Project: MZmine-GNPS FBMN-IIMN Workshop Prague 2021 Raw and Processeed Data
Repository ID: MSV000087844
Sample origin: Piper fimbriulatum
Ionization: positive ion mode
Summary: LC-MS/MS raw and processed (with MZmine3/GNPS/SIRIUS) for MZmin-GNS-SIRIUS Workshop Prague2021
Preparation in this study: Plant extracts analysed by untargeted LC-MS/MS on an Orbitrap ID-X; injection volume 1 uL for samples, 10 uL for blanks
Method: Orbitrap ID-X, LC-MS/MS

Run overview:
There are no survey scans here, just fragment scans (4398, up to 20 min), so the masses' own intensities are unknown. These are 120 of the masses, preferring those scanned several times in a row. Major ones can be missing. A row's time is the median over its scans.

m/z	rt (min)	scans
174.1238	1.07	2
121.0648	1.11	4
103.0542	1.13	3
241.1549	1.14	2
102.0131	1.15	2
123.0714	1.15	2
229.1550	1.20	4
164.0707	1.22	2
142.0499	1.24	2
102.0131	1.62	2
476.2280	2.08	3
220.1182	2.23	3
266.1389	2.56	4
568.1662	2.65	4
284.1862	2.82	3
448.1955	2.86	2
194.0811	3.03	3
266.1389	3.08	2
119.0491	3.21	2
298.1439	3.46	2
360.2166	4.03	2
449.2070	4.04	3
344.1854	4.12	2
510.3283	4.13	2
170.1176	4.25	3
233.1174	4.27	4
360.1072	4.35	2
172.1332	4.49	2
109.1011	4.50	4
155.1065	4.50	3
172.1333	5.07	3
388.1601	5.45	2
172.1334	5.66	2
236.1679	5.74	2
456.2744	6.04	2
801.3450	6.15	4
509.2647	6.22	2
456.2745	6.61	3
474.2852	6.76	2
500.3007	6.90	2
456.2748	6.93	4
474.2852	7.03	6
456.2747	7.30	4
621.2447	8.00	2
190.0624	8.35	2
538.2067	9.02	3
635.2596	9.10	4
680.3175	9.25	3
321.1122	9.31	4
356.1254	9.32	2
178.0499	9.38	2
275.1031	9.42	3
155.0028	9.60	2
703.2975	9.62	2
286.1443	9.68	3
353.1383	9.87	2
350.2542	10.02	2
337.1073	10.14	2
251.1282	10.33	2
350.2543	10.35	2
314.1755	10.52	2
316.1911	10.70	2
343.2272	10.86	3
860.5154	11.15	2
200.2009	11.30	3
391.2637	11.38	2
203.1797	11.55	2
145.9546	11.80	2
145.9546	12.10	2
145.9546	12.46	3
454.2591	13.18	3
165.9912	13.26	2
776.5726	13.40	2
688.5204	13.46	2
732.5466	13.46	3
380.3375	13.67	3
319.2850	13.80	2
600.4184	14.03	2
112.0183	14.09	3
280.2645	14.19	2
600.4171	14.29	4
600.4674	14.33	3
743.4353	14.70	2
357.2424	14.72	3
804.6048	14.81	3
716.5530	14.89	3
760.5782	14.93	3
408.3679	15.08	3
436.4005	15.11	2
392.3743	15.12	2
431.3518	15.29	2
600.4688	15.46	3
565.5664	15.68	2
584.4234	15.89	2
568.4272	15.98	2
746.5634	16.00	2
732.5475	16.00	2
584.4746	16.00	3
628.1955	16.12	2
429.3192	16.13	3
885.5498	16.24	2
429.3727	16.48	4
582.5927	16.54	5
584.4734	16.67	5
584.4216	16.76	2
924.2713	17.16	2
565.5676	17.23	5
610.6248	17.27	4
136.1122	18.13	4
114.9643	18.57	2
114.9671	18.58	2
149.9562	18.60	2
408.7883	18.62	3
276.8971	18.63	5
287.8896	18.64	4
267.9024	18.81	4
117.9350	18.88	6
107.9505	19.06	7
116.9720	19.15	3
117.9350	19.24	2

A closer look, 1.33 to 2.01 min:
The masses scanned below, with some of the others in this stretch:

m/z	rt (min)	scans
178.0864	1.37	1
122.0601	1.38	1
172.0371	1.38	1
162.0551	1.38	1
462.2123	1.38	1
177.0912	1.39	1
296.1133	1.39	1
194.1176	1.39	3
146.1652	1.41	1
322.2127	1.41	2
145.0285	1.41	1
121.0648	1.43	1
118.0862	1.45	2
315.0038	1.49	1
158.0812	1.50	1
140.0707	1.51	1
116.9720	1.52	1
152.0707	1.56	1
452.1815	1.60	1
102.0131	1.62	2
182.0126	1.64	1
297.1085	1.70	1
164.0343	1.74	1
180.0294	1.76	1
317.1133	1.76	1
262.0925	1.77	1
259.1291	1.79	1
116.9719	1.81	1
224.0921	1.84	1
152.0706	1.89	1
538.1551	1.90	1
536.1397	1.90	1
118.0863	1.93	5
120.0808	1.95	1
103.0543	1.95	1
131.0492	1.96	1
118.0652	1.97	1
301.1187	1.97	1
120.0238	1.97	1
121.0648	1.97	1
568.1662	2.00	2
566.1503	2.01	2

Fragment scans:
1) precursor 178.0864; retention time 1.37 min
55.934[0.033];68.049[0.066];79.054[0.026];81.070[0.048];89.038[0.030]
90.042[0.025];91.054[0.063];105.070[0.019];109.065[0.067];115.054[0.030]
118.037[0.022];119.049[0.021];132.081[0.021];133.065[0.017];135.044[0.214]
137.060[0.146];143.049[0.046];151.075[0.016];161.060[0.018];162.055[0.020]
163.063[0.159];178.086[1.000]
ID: The ion is C10H12NO2+. Confidence 1.00.
Peak assignments: 68.049 = C4H6N+ | 79.054 = C6H7+ | 81.070 = C6H9+ | 89.038 = C7H5+ | 91.054 = C7H7+ | 105.070 = C8H9+ | 109.065 = C7H9O+ | 115.054 = C9H7+ | 119.049 = C8H7O+ | 132.081 = C9H10N+ | 133.065 = C9H9O+ | 135.044 = C8H7O2+ | 137.060 = C8H9O2+ | 143.049 = C10H7O+ | 151.075 = C9H11O2+ | 161.060 = C10H9O2+ | 162.055 = C9H8NO2+ | 163.063 = C9H9NO2+• | 178.086 = C10H12NO2+ (precursor)

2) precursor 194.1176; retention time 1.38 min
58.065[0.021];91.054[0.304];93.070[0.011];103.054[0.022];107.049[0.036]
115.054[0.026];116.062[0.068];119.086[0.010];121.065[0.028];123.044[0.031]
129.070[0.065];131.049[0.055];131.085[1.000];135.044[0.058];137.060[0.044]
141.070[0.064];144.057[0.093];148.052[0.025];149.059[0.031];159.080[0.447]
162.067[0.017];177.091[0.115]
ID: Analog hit: Salsolinol | CC1NCCc2cc(O)c(O)cc21 | [M+H]+ | delta +14.0157 | +CH2. (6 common, 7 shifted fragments) Ion C11H16NO2+, neutral C11H15NO2. Reads as one more CH2 (methylated form or homolog). The formula is firmer than the structure.
Peak assignments: 91.054 = C7H7+ | 93.070 = C7H9+ | 107.049 = C7H7O+ | 115.054 = C9H7+ | 119.086 = C9H11+ | 121.065 = C8H9O+ | 123.044 = C7H7O2+ | 129.070 = C10H9+ | 131.085 = C10H11+ | 135.044 = C8H7O2+ | 137.060 = C8H9O2+ | 141.070 = C11H9+ | 149.059 = C9H9O2+ | 159.080 = C11H11O+ | 177.091 = C11H13O2+

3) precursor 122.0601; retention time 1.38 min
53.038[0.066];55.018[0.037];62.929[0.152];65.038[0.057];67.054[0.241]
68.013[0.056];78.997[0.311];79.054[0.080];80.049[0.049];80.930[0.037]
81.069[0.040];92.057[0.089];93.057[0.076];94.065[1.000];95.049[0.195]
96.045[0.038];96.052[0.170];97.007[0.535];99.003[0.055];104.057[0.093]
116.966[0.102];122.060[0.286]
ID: The ion is C7H8NO+. Confidence 1.00.
Peak assignments: 53.038 = C4H5+ | 65.038 = C5H5+ | 67.054 = C5H7+ | 68.013 = C3H2NO+ | 79.054 = C6H7+ | 80.049 = C5H6N+ | 94.065 = C6H8N+ | 95.049 = C6H7O+ | 122.060 = C7H8NO+ (precursor)

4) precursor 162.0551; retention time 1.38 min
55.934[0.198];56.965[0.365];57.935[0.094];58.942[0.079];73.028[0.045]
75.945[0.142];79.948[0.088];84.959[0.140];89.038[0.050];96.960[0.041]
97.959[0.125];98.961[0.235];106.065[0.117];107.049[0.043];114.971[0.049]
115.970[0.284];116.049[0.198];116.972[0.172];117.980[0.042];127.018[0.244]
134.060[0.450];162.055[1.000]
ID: The ion is C9H8NO2+.

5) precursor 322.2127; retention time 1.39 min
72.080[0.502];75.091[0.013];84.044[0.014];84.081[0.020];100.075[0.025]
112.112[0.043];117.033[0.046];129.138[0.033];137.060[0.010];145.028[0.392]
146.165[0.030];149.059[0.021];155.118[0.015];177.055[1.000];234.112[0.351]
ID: Ion C17H28N3O3+, likely [M+H]+ of C17H27N3O3; structure open. Confidence 0.97.
Peak assignments: 72.080 = C4H10N+ | 112.112 = C7H14N+ | 117.033 = C8H5O+ | 145.028 = C9H5O2+ | 177.055 = C10H9O3+ | 234.112 = C13H16NO3+
Candidates for C17H27N3O3 [M+H]+, with the chance of each: COc1cc(C=CC(=O)NCCCNCCCCN)ccc1O (in silico), p=0.18 | COc1cc(C=CC(=O)NCCCCNCCCN)ccc1O, p=0.16 | something else, p=0.66

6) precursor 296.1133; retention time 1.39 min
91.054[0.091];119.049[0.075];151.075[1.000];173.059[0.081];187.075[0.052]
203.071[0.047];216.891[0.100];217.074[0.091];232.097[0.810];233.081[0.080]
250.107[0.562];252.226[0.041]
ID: Ion C14H18NO6+, likely [M+H]+ of C14H17NO6; structure open. Confidence 0.98.
Peak assignments: 91.054 = C7H7+ | 119.049 = C8H7O+ | 151.075 = C9H11O2+ | 173.059 = C11H9O2+ | 187.075 = C12H11O2+ | 232.097 = C13H14NO3+ | 233.081 = C13H13O4+ | 250.107 = C13H16NO4+

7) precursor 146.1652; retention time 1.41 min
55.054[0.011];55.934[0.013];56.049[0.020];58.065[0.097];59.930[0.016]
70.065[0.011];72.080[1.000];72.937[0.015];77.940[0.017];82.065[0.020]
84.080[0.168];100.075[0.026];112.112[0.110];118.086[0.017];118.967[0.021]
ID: [M+H]+ of C7H19N3: spermidine, NCCCCNCCCN. Confidence 0.92. Likely class: Organonitrogen compounds.
Peak assignments: 58.065 = C3H8N+ | 72.080 = C4H10N+
Candidates for C7H19N3 [M+H]+, with the chance of each: spermidine, NCCCCNCCCN, p=0.92 | something else, p=0.08

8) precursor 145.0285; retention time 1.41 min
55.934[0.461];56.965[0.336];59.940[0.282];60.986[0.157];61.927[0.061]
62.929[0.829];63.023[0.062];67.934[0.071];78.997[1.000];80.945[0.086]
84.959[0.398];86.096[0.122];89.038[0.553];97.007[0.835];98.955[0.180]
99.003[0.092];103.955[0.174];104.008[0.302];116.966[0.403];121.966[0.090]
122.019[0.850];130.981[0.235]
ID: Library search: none. Formula: undetermined. By mass alone: 89.038 C7H5+, 63.023 C5H3+.

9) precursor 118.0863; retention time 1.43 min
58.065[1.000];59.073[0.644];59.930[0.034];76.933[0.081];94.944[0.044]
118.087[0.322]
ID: The ion is C5H12NO2+. Confidence 1.00. Likely class: Carboxylic acids and derivatives.
Peak assignments: 58.065 = C3H8N+ | 118.087 = C5H12NO2+ (precursor)

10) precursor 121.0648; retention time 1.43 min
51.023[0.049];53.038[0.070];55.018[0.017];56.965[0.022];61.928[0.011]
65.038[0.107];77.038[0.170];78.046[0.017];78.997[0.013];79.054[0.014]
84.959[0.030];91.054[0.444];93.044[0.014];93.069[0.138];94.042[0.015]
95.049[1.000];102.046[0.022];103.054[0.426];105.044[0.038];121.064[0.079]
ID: The ion is C8H9O+. Confidence 1.00.
Peak assignments: 51.023 = C4H3+ | 53.038 = C4H5+ | 65.038 = C5H5+ | 77.038 = C6H5+ | 91.054 = C7H7+ | 93.069 = C7H9+ | 95.049 = C6H7O+ | 103.054 = C8H7+ | 121.064 = C8H9O+ (precursor)

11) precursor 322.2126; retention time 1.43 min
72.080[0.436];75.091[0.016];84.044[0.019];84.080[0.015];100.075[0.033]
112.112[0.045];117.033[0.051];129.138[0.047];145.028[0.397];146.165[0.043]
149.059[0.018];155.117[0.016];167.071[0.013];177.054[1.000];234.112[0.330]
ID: Ion C17H28N3O3+, likely [M+H]+ of C17H27N3O3; structure open. Confidence 0.97.
Peak assignments: 72.080 = C4H10N+ | 112.112 = C7H14N+ | 117.033 = C8H5O+ | 129.138 = C7H17N2+ | 145.028 = C9H5O2+ | 146.165 = C7H20N3+ | 177.054 = C10H9O3+ | 234.112 = C13H16NO3+
Candidates for C17H27N3O3 [M+H]+, with the chance of each: COc1cc(C=CC(=O)NCCCNCCCCN)ccc1O (in silico), p=0.18 | COc1cc(C=CC(=O)NCCCCNCCCN)ccc1O, p=0.16 | something else, p=0.66

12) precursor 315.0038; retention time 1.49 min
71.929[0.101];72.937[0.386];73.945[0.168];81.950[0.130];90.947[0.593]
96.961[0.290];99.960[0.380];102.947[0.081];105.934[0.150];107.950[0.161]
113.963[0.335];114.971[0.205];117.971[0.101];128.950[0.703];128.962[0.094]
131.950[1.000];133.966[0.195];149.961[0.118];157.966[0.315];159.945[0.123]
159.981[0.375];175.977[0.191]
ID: Likely inorganic or metal-containing ion. Confidence 0.80.

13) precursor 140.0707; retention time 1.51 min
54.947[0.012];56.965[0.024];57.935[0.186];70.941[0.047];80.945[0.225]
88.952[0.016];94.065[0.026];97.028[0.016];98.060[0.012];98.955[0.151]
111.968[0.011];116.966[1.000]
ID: Best ion formula, uncertain: C7H10NO2+. This ion alone may not settle the call. Much of the strong signal is not assigned to this ion.

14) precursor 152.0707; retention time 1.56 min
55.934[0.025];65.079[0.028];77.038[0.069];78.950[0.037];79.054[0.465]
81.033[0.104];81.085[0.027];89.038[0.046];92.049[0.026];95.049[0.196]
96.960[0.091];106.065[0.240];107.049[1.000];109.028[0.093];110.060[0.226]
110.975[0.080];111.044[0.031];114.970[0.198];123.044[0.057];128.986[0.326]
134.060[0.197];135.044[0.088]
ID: The ion is C8H10NO2+. Confidence 1.00.
Peak assignments: 77.038 = C6H5+ | 79.054 = C6H7+ | 81.033 = C5H5O+ | 89.038 = C7H5+ | 95.049 = C6H7O+ | 106.065 = C7H8N+ | 107.049 = C7H7O+ | 109.028 = C6H5O2+ | 110.060 = C6H8NO+ | 123.044 = C7H7O2+ | 134.060 = C8H8NO+ | 135.044 = C8H7O2+

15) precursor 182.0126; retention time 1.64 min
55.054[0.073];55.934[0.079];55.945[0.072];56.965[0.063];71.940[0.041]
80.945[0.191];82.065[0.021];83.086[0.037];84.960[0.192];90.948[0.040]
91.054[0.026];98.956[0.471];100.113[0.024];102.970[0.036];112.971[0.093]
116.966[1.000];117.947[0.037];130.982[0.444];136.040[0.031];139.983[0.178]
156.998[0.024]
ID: Likely inorganic or metal-containing ion. Confidence 0.65.

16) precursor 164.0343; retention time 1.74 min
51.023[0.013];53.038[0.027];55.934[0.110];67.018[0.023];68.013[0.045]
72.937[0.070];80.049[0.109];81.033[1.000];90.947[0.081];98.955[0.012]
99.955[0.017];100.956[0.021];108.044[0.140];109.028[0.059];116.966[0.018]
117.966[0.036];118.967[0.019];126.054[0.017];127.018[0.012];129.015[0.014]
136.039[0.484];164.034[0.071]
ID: Ion C8H6NO3+, likely [M+H]+ of C8H5NO3; structure open. Confidence 0.98.
Peak assignments: 68.013 = C3H2NO+ | 80.049 = C5H6N+ | 81.033 = C5H5O+ | 108.044 = C6H6NO+ | 109.028 = C6H5O2+ | 136.039 = C7H6NO2+ | 164.034 = C8H6NO3+ (precursor)

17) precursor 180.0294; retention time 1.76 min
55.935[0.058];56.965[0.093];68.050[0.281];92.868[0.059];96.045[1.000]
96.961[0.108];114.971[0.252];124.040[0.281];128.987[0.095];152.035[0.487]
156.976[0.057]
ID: Best ion formula, uncertain: C8H6NO4+. The call may need more than this one scan. Confidence 0.82.
Peak assignments: 96.045 = C5H6NO+ | 124.040 = C6H6NO2+
Candidates for C8H5NO4 [M+H]+, with the chance of each: 7-hydroxy-4H-1,4-benzoxazine-2,3-dione, O=c1[nH]c2ccc(O)cc2oc1=O, p=0.21 | something else, p=0.79

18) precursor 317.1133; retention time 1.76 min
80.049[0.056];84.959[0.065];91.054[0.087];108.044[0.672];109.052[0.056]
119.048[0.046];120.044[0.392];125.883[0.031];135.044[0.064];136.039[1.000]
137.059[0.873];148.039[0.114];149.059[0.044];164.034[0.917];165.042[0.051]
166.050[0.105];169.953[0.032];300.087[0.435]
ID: Best ion formula, uncertain: C16H17N2O5+. Confidence 0.80.
Peak assignments: 80.049 = C5H6N+ | 91.054 = C7H7+ | 108.044 = C6H6NO+ | 119.048 = C8H7O+ | 120.044 = C7H6NO+ | 135.044 = C8H7O2+ | 136.039 = C7H6NO2+ | 137.059 = C8H9O2+ | 148.039 = C8H6NO2+ | 149.059 = C9H9O2+ | 164.034 = C8H6NO3+ | 166.050 = C8H8NO3+

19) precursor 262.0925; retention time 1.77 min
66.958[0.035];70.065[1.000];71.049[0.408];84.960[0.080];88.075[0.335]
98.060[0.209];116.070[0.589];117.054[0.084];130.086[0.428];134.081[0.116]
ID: The ion is C10H16NO7+. Confidence 0.99. Likely class: Carboxylic acids and derivatives.
Peak assignments: 70.065 = C4H8N+ | 71.049 = C4H7O+ | 88.075 = C4H10NO+ | 98.060 = C5H8NO+ | 116.070 = C5H10NO2+ | 117.054 = C5H9O3+ | 130.086 = C6H12NO2+ | 134.081 = C5H12NO3+

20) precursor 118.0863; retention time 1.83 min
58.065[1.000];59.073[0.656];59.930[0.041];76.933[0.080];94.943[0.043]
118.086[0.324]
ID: The ion is C5H12NO2+. Confidence 1.00. Likely class: Carboxylic acids and derivatives.
Peak assignments: 58.065 = C3H8N+ | 118.086 = C5H12NO2+ (precursor)

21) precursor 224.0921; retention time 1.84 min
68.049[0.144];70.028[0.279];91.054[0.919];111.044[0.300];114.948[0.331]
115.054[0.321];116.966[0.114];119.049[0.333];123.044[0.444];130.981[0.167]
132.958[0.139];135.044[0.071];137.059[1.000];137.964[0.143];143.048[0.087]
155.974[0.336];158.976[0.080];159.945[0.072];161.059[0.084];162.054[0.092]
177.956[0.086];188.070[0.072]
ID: The ion is C11H14NO4+. Confidence 0.98.
Peak assignments: 68.049 = C4H6N+ | 70.028 = C3H4NO+ | 91.054 = C7H7+ | 111.044 = C6H7O2+ | 115.054 = C9H7+ | 119.049 = C8H7O+ | 123.044 = C7H7O2+ | 135.044 = C8H7O2+ | 137.059 = C8H9O2+ | 143.048 = C10H7O+ | 161.059 = C10H9O2+ | 162.054 = C9H8NO2+ | 188.070 = C11H10NO2+

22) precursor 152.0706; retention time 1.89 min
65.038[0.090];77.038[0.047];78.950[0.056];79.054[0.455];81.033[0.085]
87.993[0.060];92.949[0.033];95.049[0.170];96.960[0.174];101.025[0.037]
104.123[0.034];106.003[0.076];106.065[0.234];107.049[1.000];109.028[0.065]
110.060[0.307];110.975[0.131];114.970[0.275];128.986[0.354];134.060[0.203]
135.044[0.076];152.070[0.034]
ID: The ion is C8H10NO2+. Confidence 1.00.
Peak assignments: 65.038 = C5H5+ | 77.038 = C6H5+ | 79.054 = C6H7+ | 81.033 = C5H5O+ | 95.049 = C6H7O+ | 106.065 = C7H8N+ | 107.049 = C7H7O+ | 109.028 = C6H5O2+ | 110.060 = C6H8NO+ | 134.060 = C8H8NO+ | 135.044 = C8H7O2+ | 152.070 = C8H10NO2+ (precursor)

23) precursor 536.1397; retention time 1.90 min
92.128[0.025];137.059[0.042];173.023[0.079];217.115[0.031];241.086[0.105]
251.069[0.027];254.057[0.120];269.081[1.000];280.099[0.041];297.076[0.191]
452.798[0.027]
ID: Best ion formula, uncertain: C24H26NO13+. Confidence 0.73.
Peak assignments: 137.059 = C8H9O2+ | 241.086 = C15H13O3+ | 254.057 = C15H10O4+• | 269.081 = C16H13O4+ | 297.076 = C17H13O5+

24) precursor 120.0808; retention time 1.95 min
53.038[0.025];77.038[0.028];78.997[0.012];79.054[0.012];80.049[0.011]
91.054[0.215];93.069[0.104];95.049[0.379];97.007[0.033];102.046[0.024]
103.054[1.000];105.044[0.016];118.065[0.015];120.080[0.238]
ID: The ion is C8H10N+. Confidence 1.00.
Peak assignments: 91.054 = C7H7+ | 93.069 = C7H9+ | 103.054 = C8H7+ | 120.080 = C8H10N+ (precursor)

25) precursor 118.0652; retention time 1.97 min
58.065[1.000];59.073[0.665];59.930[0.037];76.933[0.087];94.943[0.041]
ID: The ion is C8H8N+.

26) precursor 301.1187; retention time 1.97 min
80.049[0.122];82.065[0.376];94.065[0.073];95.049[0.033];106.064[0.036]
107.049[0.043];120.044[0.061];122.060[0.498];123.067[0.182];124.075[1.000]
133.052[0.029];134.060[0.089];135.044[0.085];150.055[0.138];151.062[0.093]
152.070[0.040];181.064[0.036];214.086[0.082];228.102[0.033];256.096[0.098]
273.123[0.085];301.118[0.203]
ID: Ion C16H17N2O4+, likely [M+H]+ of C16H16N2O4; structure open. Confidence 0.90.
Peak assignments: 80.049 = C5H6N+ | 82.065 = C5H8N+ | 94.065 = C6H8N+ | 107.049 = C7H7O+ | 120.044 = C7H6NO+ | 122.060 = C7H8NO+ | 123.067 = C7H9NO+• | 124.075 = C7H10NO+ | 134.060 = C8H8NO+ | 135.044 = C8H7O2+ | 150.055 = C8H8NO2+ | 214.086 = C13H12NO2+ | 256.096 = C15H14NO3+ | 273.123 = C15H17N2O3+ | 301.118 = C16H17N2O4+ (precursor)

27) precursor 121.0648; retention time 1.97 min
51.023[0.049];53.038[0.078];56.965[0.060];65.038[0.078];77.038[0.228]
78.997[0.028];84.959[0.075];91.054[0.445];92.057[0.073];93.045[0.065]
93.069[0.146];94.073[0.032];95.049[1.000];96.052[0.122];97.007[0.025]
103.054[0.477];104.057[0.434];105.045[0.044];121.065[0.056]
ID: The ion is C8H9O+. Confidence 1.00.
Peak assignments: 51.023 = C4H3+ | 53.038 = C4H5+ | 65.038 = C5H5+ | 77.038 = C6H5+ | 91.054 = C7H7+ | 93.069 = C7H9+ | 95.049 = C6H7O+ | 103.054 = C8H7+ | 121.065 = C8H9O+ (precursor)

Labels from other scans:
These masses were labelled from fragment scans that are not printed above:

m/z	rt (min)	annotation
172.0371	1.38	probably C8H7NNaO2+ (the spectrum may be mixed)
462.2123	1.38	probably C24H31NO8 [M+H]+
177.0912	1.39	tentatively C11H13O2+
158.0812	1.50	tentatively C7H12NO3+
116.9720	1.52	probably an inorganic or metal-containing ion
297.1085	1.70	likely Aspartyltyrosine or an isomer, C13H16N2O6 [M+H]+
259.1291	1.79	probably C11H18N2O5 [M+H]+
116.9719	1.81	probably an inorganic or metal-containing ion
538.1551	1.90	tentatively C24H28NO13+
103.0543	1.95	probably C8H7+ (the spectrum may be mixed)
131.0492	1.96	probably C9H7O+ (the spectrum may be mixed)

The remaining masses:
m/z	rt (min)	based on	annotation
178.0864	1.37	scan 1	C10H12NO2+
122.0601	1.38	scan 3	C7H8NO+
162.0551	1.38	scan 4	probably C9H8NO2+
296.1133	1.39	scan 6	probably C14H17NO6 [M+H]+
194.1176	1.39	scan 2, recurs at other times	probably C11H15NO2 [M+H]+ (perhaps background, or a peak's tail)
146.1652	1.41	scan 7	spermidine, C7H19N3 [M+H]+
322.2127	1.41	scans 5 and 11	probably C17H27N3O3 [M+H]+
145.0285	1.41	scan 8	not assigned
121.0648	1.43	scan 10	C8H9O+
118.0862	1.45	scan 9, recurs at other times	C5H12NO2+ (perhaps background, or a peak's tail)
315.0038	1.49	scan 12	probably an inorganic or metal-containing ion
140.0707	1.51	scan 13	tentatively C7H10NO2+ (the spectrum may be mixed)
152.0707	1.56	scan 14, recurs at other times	C8H10NO2+ (perhaps background, or a peak's tail)
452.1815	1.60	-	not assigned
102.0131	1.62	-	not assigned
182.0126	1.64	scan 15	probably an inorganic or metal-containing ion
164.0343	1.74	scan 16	probably C8H5NO3 [M+H]+
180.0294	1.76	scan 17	tentatively C8H6NO4+
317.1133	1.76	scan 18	tentatively C16H17N2O5+
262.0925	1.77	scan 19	C10H16NO7+
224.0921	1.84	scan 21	C11H14NO4+
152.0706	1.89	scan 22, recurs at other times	C8H10NO2+ (perhaps background, or a peak's tail)
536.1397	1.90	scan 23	tentatively C24H26NO13+
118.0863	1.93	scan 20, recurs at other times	C5H12NO2+ (perhaps background, or a peak's tail)
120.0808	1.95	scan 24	C8H10N+
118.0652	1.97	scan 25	probably C8H8N+
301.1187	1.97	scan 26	probably C16H16N2O4 [M+H]+
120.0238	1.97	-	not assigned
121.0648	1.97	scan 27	C8H9O+
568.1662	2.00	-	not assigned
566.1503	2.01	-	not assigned